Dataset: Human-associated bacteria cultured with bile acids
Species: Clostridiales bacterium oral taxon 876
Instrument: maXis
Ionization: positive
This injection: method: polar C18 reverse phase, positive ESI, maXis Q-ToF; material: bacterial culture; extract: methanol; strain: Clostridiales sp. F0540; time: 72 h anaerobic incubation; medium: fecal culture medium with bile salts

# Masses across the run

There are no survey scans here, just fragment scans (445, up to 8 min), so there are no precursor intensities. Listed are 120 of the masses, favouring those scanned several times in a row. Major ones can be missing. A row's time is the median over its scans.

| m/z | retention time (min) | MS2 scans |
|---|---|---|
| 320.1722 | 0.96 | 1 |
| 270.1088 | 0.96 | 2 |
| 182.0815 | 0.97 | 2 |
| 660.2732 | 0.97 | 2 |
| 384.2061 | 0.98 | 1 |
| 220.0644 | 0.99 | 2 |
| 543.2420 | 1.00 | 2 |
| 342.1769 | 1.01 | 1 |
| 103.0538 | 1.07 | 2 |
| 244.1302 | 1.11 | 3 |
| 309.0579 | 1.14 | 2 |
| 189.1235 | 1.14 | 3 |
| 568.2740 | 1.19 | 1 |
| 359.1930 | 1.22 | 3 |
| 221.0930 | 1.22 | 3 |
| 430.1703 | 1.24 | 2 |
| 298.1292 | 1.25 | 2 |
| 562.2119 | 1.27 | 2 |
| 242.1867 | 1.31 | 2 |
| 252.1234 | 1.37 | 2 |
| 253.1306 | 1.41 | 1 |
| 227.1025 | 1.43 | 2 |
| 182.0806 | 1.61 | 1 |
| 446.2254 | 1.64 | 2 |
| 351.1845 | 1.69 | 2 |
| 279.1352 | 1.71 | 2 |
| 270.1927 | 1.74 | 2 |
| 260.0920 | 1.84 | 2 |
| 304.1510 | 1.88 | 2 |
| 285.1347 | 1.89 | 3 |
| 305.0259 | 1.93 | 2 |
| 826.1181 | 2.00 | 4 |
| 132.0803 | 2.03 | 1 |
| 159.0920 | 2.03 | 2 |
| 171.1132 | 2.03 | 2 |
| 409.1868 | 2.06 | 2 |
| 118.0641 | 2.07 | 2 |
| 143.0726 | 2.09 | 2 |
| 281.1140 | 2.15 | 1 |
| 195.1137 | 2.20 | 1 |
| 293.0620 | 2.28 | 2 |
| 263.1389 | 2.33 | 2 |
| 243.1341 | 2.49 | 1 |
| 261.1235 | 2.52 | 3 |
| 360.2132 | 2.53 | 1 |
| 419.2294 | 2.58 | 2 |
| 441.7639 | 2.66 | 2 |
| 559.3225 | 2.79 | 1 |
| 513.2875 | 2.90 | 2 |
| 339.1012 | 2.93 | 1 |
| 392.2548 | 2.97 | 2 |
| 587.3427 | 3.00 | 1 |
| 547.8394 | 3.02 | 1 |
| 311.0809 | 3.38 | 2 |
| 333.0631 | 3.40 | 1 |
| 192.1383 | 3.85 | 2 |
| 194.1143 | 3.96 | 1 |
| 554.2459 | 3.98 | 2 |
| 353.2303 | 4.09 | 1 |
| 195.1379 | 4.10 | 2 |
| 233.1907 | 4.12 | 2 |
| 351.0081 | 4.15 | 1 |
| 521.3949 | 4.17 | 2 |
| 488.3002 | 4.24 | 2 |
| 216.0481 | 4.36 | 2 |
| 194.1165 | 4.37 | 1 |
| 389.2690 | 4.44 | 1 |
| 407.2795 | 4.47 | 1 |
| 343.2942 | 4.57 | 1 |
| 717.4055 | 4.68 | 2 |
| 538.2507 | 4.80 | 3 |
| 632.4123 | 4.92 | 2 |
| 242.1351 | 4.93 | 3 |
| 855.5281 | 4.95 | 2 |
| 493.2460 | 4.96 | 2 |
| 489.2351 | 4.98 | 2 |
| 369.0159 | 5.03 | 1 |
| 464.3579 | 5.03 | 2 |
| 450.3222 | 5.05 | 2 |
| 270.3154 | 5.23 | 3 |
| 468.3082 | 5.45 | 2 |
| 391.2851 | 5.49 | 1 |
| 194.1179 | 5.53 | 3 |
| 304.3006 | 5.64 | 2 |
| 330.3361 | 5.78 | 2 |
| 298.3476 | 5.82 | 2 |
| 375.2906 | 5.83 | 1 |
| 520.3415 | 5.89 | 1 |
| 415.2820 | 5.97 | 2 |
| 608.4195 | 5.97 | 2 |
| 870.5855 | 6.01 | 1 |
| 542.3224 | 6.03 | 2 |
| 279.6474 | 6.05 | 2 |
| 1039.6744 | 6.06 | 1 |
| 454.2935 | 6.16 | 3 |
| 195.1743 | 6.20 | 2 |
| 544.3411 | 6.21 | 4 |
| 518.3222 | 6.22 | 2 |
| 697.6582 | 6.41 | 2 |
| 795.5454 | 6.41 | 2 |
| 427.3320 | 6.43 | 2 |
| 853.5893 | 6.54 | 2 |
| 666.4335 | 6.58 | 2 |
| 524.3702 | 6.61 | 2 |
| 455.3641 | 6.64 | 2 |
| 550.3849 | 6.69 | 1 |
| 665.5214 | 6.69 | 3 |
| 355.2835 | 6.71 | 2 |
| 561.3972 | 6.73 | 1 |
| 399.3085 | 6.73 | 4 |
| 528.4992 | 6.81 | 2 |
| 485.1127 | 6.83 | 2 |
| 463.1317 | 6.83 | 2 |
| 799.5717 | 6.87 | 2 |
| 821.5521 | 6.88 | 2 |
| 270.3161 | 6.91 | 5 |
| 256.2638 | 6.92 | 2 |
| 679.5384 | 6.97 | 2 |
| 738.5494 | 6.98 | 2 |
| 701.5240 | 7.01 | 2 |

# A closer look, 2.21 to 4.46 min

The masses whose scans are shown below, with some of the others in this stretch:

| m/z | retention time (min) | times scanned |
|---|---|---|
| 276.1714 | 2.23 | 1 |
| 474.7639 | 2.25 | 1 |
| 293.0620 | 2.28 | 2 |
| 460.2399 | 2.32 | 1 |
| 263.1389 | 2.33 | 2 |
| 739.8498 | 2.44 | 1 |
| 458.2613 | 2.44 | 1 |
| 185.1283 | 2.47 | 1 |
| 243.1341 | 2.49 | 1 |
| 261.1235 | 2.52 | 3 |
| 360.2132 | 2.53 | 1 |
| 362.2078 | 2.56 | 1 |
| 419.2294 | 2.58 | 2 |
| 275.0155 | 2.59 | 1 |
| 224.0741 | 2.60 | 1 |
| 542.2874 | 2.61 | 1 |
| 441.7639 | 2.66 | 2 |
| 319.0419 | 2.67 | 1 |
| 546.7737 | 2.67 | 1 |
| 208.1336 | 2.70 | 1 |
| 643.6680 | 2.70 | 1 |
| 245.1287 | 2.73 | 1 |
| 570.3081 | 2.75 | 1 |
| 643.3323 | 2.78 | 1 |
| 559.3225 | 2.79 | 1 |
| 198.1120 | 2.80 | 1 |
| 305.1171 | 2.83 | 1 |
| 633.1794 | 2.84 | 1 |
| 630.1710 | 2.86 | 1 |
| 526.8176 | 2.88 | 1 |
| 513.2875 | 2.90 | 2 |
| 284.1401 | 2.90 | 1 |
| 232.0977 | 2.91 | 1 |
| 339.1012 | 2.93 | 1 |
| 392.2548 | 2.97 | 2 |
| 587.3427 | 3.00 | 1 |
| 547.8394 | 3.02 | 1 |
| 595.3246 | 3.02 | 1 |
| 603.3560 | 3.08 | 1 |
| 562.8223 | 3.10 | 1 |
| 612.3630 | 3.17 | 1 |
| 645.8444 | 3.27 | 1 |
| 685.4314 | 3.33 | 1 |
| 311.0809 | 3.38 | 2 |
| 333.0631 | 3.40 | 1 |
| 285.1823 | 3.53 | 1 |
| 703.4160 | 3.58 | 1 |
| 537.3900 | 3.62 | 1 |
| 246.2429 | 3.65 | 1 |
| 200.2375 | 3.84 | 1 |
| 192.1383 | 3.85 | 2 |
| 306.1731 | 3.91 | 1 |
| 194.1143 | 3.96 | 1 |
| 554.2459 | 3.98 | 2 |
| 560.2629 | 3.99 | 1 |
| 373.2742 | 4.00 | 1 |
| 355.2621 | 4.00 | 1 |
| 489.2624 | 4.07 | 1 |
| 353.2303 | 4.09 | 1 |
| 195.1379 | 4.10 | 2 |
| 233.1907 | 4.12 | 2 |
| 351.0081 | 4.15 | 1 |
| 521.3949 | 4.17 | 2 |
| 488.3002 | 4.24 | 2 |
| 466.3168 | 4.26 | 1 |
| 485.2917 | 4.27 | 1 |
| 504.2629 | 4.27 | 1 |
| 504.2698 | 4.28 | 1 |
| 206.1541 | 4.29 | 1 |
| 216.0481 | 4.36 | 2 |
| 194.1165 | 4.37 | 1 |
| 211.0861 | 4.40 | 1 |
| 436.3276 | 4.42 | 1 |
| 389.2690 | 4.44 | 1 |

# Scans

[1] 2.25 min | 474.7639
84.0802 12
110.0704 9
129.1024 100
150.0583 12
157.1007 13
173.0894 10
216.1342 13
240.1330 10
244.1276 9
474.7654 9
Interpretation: Low-mass fragments fit 157.1007 C12H13+, 129.1024 C6H13N2O+, 110.0704 C5H8N3+, 84.0802 C5H10N+.

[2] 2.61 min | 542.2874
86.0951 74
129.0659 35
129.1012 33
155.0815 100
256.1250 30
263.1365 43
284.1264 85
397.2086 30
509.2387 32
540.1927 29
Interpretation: Low-mass fragments fit 155.0815 C7H11N2O2+, 129.0659 C5H9N2O2+.

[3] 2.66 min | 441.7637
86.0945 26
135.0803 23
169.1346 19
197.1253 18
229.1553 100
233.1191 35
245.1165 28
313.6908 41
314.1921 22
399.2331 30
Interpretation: Low-mass fragments fit 135.0803 C9H11O+.

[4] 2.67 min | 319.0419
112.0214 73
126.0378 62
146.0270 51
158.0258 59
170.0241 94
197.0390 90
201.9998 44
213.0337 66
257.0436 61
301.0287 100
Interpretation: Tentative composition C11H15N2O5S2+. A better scan would help confirm this.

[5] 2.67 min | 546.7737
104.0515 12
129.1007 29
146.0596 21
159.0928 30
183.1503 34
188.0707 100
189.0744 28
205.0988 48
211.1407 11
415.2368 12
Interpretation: Not annotated.

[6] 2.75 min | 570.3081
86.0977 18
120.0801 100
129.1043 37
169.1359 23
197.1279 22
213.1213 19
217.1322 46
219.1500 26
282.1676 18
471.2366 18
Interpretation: Low-mass fragments fit 120.0801 C8H10N+. Commonly read as 120.0801 (phenylalanine immonium), though other structures fit.

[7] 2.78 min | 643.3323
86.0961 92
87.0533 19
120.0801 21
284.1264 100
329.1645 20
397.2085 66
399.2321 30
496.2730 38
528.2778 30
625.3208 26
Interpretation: Mass differences fit H2O to 625.3208. Low-mass fragments fit 120.0801 C8H10N+, 86.0961 C5H12N+. Commonly read as 120.0801 (phenylalanine immonium), 86.0961 (leucine or isoleucine immonium), though other structures fit.

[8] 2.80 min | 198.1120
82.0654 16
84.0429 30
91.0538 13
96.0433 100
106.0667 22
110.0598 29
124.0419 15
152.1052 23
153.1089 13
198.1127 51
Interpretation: Tentative composition C10H16NO3+.

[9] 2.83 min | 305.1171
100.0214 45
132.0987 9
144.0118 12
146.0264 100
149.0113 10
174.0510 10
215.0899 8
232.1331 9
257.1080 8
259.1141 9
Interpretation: Tentative composition C12H21N2O5S+. Estimated probability 0.69. Likely class: Carboxylic acids and derivatives.
Possible structures for C12H20N2O5S [M+H]+ (probability): 0.04 CCC(C)C(NC(=O)C1(C)NC(C(=O)O)CS1)C(=O)O (in silico) | 0.04 COC(=O)C(C)CN(C)C(=O)N1CCSCC1C(=O)O | 0.03 CCC(C)C(NC(=O)C1CSCC(C(=O)O)N1)C(=O)O (in silico) | 0.89 other
Peak formulas, by exact mass: 215.0899 C10H15O5+ (loss of C2H6N2S) | 146.0264 C5H8NO2S+ | 144.0118 C5H6NO2S+ | 100.0214 C4H6NS+

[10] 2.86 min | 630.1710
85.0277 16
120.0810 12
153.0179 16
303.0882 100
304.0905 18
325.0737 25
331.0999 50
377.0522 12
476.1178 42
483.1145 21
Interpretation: Low-mass fragments fit 120.0810 C8H10N+, 85.0277 C4H5O2+.

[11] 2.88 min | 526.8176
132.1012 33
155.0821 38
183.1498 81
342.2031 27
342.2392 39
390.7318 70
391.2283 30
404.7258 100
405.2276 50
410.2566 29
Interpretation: Not annotated.

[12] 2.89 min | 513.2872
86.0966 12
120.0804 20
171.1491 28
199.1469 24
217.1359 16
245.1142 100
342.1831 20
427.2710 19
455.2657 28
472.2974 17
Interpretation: Low-mass fragments fit 171.1491 C9H19N2O+, 120.0804 C8H10N+, 86.0966 C5H12N+. Commonly read as 120.0804 (phenylalanine immonium), though other structures fit.

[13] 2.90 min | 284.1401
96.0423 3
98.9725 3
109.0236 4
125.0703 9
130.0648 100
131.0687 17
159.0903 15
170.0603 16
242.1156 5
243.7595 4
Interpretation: Tentatively cyclo(L-Trp-L-Pro), O=C1NC(Cc2c[nH]c3ccccc23)C(=O)N2CCCC12 or a related isomer (C16H17N3O2, [M+H]+). A better scan would help confirm this. Estimated probability 0.54.
Peak formulas, by exact mass: 170.0603 C11H8NO+ | 159.0903 C10H11N2+ | 130.0648 C9H8N+ | 125.0703 C6H9N2O+

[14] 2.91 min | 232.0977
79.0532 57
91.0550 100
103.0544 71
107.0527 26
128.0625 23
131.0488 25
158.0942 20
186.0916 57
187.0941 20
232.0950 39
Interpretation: Tentative composition C13H14NO3+.

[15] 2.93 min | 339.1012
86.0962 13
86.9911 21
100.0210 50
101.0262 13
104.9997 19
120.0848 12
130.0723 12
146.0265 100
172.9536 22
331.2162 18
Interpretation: Tentative composition C15H19N2O5S+. Estimated probability 0.55.
Peak formulas, by exact mass: 146.0265 C5H8NO2S+ | 120.0848 C5H14NS+ | 104.9997 C3H5O2S+ | 100.0210 C4H6NS+ | 86.0962 C5H12N+

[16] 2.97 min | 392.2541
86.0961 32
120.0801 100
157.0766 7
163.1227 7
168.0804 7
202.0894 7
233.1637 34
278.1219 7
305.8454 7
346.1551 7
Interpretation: C21H34N3O4+; most likely C21H33N3O4 as [M+H]+. No structure assigned. Estimated probability 0.76.
Possible structures for C21H33N3O4 [M+H]+ (probability): 0.16 Leu-Phe-Leu, CC(C)CC(N)C(=O)NC(Cc1ccccc1)C(=O)NC(CC(C)C)C(=O)O | 0.09 Ile-Phe-Leu, CCC(C)C(N)C(=O)NC(Cc1ccccc1)C(=O)NC(CC(C)C)C(=O)O | 0.07 Phe-Leu-Leu, CC(C)CC(NC(=O)C(CC(C)C)NC(=O)C(N)Cc1ccccc1)C(=O)O | 0.05 Leu-Phe-Ile, CCC(C)C(NC(=O)C(Cc1ccccc1)NC(=O)C(N)CC(C)C)C(=O)O | 0.05 Phe-Leu-Ile, CCC(C)C(NC(=O)C(CC(C)C)NC(=O)C(N)Cc1ccccc1)C(=O)O | 0.58 other
Peak formulas, by exact mass: 233.1637 C14H21N2O+ | 168.0804 C12H10N+ | 163.1227 C10H15N2+ | 120.0801 C8H10N+ | 86.0961 C5H12N+

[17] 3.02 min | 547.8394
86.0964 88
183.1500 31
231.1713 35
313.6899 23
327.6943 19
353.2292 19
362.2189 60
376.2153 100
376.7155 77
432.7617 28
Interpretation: Low-mass fragments fit 86.0964 C5H12N+. Commonly read as 86.0964 (leucine or isoleucine immonium), though other structures fit.

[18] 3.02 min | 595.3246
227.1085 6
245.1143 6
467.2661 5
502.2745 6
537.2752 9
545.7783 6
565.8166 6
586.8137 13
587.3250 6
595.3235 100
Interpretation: Unknown.

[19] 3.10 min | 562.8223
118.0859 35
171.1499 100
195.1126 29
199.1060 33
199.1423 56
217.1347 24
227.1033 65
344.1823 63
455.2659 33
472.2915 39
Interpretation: Low-mass fragments fit 118.0859 C5H12NO2+.

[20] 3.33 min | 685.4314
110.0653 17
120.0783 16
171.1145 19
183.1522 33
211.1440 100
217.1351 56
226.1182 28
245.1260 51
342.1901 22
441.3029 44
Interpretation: Tentative composition C36H57N6O7+. A better scan would help confirm this. Estimated probability 0.77.
Possible structures for C36H56N6O7 [M+H]+ (probability): 0.13 CCC(C)C(NC(=O)C(NC(=O)C1CCCN1C(=O)C(Cc1ccccc1)NC(=O)C1CCCN1)C(C)CC)C(=O)NC(C(=O)O)C(C)C | 0.04 CCC(C)C(N)C(=O)N1CCCC1C(=O)NC(Cc1ccccc1)C(=O)N1CCCC1C(=O)NC(CC(C)C)C(=O)NC(C(=O)O)C(C)C (in silico) | 0.83 other
Peak formulas, by exact mass: 441.3029 C17H41N6O7+ | 226.1182 C10H16N3O3+ | 211.1440 C11H19N2O2+

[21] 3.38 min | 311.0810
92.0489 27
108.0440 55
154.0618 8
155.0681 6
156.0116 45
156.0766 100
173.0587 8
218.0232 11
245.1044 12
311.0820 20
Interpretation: Sulfadimethoxine, C12H14N4O4S, [M+H]+, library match (level 2). SMILES COc1cc(NS(=O)(=O)c2ccc(N)cc2)nc(OC)n1 The isomer Sulfadoxine (COc1ncnc(NS(=O)(=O)c2ccc(N)cc2)c1OC) fits about as well. Compound class: Benzene and substituted derivatives.
Peak formulas, by exact mass: 311.0820 precursor | 218.0232 C6H8N3O4S+ (loss of C6H7N) | 156.0766 C6H10N3O2+ | 156.0116 C6H6NO2S+ | 108.0440 C6H6NO+ | 92.0489 C6H6N+

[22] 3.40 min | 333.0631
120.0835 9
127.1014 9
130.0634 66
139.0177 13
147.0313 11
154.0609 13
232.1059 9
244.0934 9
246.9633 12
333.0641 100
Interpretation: Appears at about the same time as scan 21, and together they fit one molecule, C12H14N4O4S, as [M+H]+ there and [M+Na]+ here. Going by this scan only: Unknown.

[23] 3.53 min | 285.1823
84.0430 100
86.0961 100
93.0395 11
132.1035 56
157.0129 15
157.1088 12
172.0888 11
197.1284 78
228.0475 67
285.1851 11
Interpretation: Tentative composition C14H25N2O4+. A better scan would help confirm this.

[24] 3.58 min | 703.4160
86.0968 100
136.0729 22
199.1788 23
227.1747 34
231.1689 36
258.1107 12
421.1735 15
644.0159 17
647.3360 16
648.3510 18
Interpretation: Low-mass fragments fit 86.0968 C5H12N+. Commonly read as 86.0968 (leucine or isoleucine immonium), though other structures fit.

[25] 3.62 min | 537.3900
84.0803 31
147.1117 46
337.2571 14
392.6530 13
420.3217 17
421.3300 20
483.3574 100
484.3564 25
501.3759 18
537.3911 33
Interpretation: C30H53N2O6+; most likely C30H52N2O6 as [M+H]+. No structure assigned. Estimated probability 0.81. Likely class: Steroids and steroid derivatives.
Possible structures for C30H52N2O6 [M+H]+ (probability): 0.19 Lys-CA, CC(CCC(=O)NC(CCCCN)C(=O)O)C1CCC2C3C(O)CC4CC(O)CCC4(C)C3CC(O)C12C | 0.07 CC(CCC(=O)C(N)(CCCCN)C(=O)O)C1CCC2C3C(O)CC4CC(O)CCC4(C)C3CC(O)C12C | 0.74 other
Peak formulas, by exact mass: 537.3911 precursor | 483.3574 C30H47N2O3+ (loss of 3 H2O) | 421.3300 C26H45O4+ | 420.3217 C26H44O4+• | 337.2571 C17H37O6+ | 147.1117 C6H15N2O2+ | 84.0803 C5H10N+

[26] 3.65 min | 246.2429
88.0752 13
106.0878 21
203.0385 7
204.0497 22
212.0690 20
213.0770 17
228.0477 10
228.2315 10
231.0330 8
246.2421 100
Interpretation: Mass differences fit H2O to 228.2315. Low-mass fragments fit 88.0752 C4H10NO+.

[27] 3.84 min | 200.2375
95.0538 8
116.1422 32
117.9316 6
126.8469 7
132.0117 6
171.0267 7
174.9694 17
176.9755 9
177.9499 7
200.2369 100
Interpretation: Tentative composition C13H30N+.

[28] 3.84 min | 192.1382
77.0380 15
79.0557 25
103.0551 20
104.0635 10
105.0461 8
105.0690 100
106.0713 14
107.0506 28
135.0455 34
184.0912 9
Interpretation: Tentative composition C12H18NO+. This spectrum alone may not be enough to confirm it.

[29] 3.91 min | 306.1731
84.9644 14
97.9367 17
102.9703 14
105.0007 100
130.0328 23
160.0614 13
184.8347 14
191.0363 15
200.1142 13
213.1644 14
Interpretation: Tentative composition C14H28NO4S+. A better scan would help confirm this.

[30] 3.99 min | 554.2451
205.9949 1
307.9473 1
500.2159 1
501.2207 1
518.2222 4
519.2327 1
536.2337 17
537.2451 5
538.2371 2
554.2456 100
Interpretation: Mass differences fit H2O to 536.2337, 2 H2O to 518.2222.

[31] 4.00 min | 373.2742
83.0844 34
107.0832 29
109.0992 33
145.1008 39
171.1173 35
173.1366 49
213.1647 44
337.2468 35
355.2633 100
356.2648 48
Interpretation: The ion is C24H37O3+. Some main peaks are unassigned, so the spectrum may be mixed.

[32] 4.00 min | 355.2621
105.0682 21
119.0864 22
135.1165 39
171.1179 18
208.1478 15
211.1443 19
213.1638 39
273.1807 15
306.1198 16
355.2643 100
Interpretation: The ion is C24H35O2+. A better scan would help confirm this.

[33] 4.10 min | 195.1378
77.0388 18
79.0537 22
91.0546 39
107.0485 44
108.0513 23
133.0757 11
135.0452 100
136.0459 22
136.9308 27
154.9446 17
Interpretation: C12H19O2+; most likely C12H18O2 as [M+H]+. No structure assigned. Some main peaks are unassigned, so the spectrum may be mixed.

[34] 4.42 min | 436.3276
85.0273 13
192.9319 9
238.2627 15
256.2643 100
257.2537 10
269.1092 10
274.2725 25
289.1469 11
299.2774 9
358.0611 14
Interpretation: Mass differences fit C6H10O5 to 274.2725, C6H12O6 to 256.2643.

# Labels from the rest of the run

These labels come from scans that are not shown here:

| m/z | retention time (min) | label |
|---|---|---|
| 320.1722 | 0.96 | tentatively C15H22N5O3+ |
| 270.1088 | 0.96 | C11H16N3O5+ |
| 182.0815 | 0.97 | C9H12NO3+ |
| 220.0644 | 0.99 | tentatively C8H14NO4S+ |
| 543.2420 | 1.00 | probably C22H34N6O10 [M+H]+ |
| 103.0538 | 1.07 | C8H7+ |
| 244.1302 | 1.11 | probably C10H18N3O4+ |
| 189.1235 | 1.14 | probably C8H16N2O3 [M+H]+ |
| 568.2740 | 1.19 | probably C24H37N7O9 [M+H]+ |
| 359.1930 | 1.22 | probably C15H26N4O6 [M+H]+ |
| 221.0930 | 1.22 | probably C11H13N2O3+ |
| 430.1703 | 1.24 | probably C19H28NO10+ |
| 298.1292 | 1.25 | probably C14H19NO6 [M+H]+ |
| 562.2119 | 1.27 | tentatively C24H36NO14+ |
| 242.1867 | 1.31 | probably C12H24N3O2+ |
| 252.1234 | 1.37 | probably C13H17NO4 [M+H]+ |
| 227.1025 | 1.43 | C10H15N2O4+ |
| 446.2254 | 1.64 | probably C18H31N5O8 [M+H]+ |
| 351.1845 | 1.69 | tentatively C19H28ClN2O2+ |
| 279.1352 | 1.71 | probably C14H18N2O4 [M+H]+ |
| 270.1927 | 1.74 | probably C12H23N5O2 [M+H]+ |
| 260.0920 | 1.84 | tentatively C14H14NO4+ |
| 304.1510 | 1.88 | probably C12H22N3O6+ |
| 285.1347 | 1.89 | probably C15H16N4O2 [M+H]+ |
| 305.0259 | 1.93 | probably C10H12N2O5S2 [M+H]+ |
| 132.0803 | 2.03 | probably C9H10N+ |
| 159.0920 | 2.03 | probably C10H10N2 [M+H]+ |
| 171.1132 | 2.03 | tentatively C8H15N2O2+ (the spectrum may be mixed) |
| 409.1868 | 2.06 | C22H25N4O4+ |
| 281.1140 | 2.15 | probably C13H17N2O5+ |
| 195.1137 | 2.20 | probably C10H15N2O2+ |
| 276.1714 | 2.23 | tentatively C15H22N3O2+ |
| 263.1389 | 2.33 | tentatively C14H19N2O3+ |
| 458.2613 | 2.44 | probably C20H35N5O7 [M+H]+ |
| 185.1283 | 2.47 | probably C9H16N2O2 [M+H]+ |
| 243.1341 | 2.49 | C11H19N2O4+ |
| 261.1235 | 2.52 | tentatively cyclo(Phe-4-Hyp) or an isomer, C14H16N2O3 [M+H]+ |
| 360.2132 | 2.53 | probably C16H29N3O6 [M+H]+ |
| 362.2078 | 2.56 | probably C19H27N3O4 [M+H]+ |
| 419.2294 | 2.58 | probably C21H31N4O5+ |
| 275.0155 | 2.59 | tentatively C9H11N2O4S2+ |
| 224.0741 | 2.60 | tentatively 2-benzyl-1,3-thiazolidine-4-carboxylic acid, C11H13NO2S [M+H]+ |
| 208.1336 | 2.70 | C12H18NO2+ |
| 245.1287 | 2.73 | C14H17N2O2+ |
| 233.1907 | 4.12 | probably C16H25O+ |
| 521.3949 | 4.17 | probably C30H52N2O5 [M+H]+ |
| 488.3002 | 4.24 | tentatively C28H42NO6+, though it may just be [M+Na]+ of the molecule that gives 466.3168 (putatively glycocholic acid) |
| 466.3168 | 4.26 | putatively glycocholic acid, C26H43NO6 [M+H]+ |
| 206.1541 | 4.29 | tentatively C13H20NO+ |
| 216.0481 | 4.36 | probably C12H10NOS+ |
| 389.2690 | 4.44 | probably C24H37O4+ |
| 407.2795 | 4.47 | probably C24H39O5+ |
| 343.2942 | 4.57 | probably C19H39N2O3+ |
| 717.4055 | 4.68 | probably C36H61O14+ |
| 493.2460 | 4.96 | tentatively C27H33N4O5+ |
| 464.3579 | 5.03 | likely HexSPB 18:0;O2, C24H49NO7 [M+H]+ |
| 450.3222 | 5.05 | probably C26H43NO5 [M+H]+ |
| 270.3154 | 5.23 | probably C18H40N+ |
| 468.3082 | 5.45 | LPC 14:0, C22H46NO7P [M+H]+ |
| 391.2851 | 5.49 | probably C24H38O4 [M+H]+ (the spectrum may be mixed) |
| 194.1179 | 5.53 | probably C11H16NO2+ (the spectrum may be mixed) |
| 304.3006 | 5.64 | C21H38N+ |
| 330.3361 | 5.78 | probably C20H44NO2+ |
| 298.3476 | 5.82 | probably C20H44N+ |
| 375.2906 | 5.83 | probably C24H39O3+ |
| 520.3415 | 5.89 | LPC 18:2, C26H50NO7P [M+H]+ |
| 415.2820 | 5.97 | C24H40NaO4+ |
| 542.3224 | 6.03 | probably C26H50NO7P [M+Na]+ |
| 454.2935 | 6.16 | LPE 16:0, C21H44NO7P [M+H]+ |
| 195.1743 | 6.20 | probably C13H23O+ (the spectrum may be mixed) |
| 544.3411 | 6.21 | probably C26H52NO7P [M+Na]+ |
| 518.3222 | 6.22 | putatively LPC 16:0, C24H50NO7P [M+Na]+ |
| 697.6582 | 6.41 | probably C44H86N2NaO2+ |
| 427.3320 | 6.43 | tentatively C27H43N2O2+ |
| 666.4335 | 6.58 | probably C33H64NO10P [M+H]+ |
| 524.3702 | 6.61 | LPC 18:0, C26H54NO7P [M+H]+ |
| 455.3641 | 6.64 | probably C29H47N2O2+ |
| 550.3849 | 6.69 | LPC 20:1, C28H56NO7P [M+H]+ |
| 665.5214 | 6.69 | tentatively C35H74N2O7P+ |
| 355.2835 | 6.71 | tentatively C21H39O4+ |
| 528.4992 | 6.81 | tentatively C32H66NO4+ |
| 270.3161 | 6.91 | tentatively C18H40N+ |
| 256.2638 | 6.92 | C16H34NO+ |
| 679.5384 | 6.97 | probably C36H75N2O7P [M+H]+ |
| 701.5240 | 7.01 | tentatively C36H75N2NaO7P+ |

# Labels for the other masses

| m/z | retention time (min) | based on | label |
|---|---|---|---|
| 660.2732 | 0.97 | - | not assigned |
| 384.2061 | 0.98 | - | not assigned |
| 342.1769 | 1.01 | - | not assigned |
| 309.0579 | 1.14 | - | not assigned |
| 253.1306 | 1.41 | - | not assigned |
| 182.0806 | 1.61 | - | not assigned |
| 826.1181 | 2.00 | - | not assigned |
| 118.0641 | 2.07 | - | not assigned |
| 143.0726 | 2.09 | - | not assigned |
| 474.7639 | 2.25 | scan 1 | not assigned |
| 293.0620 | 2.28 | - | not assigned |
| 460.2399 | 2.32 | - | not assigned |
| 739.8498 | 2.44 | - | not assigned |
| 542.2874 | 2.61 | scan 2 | not assigned |
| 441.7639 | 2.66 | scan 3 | not assigned |
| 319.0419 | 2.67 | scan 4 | tentatively C11H15N2O5S2+ |
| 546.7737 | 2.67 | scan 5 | not assigned |
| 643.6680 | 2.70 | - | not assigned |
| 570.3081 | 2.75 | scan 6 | not assigned |
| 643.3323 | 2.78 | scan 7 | not assigned |
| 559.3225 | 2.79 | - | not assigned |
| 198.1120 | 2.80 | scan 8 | tentatively C10H16NO3+ |
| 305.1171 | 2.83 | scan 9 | tentatively C12H21N2O5S+ |
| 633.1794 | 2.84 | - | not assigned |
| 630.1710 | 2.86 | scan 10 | not assigned |
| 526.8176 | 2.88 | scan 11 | not assigned |
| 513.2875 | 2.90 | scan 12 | not assigned |
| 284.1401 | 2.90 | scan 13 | tentatively cyclo(L-Trp-L-Pro) or an isomer, C16H17N3O2 [M+H]+ |
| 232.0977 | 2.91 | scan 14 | tentatively C13H14NO3+ |
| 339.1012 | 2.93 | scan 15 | tentatively C15H19N2O5S+ |
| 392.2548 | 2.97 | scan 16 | probably C21H33N3O4 [M+H]+ |
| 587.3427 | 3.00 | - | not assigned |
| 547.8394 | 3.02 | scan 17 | not assigned |
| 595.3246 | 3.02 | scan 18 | not assigned |
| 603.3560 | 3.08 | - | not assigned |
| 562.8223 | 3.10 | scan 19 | not assigned |
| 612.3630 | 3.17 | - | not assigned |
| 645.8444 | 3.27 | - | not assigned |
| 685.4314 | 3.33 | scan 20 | tentatively C36H57N6O7+ |
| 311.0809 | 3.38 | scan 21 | putatively Sulfadimethoxine or an isomer, C12H14N4O4S [M+H]+, often an added standard |
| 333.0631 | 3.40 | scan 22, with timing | probably [M+Na]+ of the molecule that gives 311.0809 (putatively Sulfadimethoxine or an isomer), often an added standard |
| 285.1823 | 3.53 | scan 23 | tentatively C14H25N2O4+ |
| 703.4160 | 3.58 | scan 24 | not assigned |
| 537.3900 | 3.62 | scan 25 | probably C30H52N2O6 [M+H]+ |
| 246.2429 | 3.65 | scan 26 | not assigned |
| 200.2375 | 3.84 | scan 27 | tentatively C13H30N+ |
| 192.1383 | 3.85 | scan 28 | tentatively C12H18NO+ |
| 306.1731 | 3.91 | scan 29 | tentatively C14H28NO4S+ |
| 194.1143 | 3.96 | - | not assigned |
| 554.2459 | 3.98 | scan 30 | not assigned |
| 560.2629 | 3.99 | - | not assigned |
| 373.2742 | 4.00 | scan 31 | probably C24H37O3+ (the spectrum may be mixed) |
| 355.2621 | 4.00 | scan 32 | probably C24H35O2+ |
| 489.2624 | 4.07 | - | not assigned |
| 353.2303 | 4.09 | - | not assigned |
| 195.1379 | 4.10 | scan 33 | probably C12H18O2 [M+H]+ (the spectrum may be mixed) |
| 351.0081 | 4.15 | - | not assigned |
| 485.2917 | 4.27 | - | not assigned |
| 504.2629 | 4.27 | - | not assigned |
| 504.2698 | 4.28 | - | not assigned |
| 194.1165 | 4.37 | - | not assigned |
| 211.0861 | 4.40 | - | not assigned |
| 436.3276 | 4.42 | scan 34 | not assigned |
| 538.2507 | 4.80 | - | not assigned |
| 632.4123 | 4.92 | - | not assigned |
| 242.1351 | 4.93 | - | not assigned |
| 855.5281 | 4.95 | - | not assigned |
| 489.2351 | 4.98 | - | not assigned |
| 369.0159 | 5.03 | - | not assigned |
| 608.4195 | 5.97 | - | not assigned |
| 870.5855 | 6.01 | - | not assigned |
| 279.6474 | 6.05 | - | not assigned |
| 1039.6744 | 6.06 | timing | probably [2M+H]+ of the molecule that gives 542.3224 (C26H50NO7P) |
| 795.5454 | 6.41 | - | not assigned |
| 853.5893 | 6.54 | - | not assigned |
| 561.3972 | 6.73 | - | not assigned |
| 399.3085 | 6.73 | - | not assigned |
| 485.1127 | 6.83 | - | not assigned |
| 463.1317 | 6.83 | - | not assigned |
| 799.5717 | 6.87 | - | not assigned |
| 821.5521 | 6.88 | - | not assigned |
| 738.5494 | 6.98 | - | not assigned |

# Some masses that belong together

- At 3.38 min, 2 masses probably come from one molecule, putatively Sulfadimethoxine or an isomer (C12H14N4O4S), often an added standard: 311.0809 [M+H]+ and 333.0631 [M+Na]+.
- At 6.03 min, 2 masses probably come from one molecule, C26H50NO7P: 542.3224 [M+Na]+ and 1039.6744 [2M+H]+.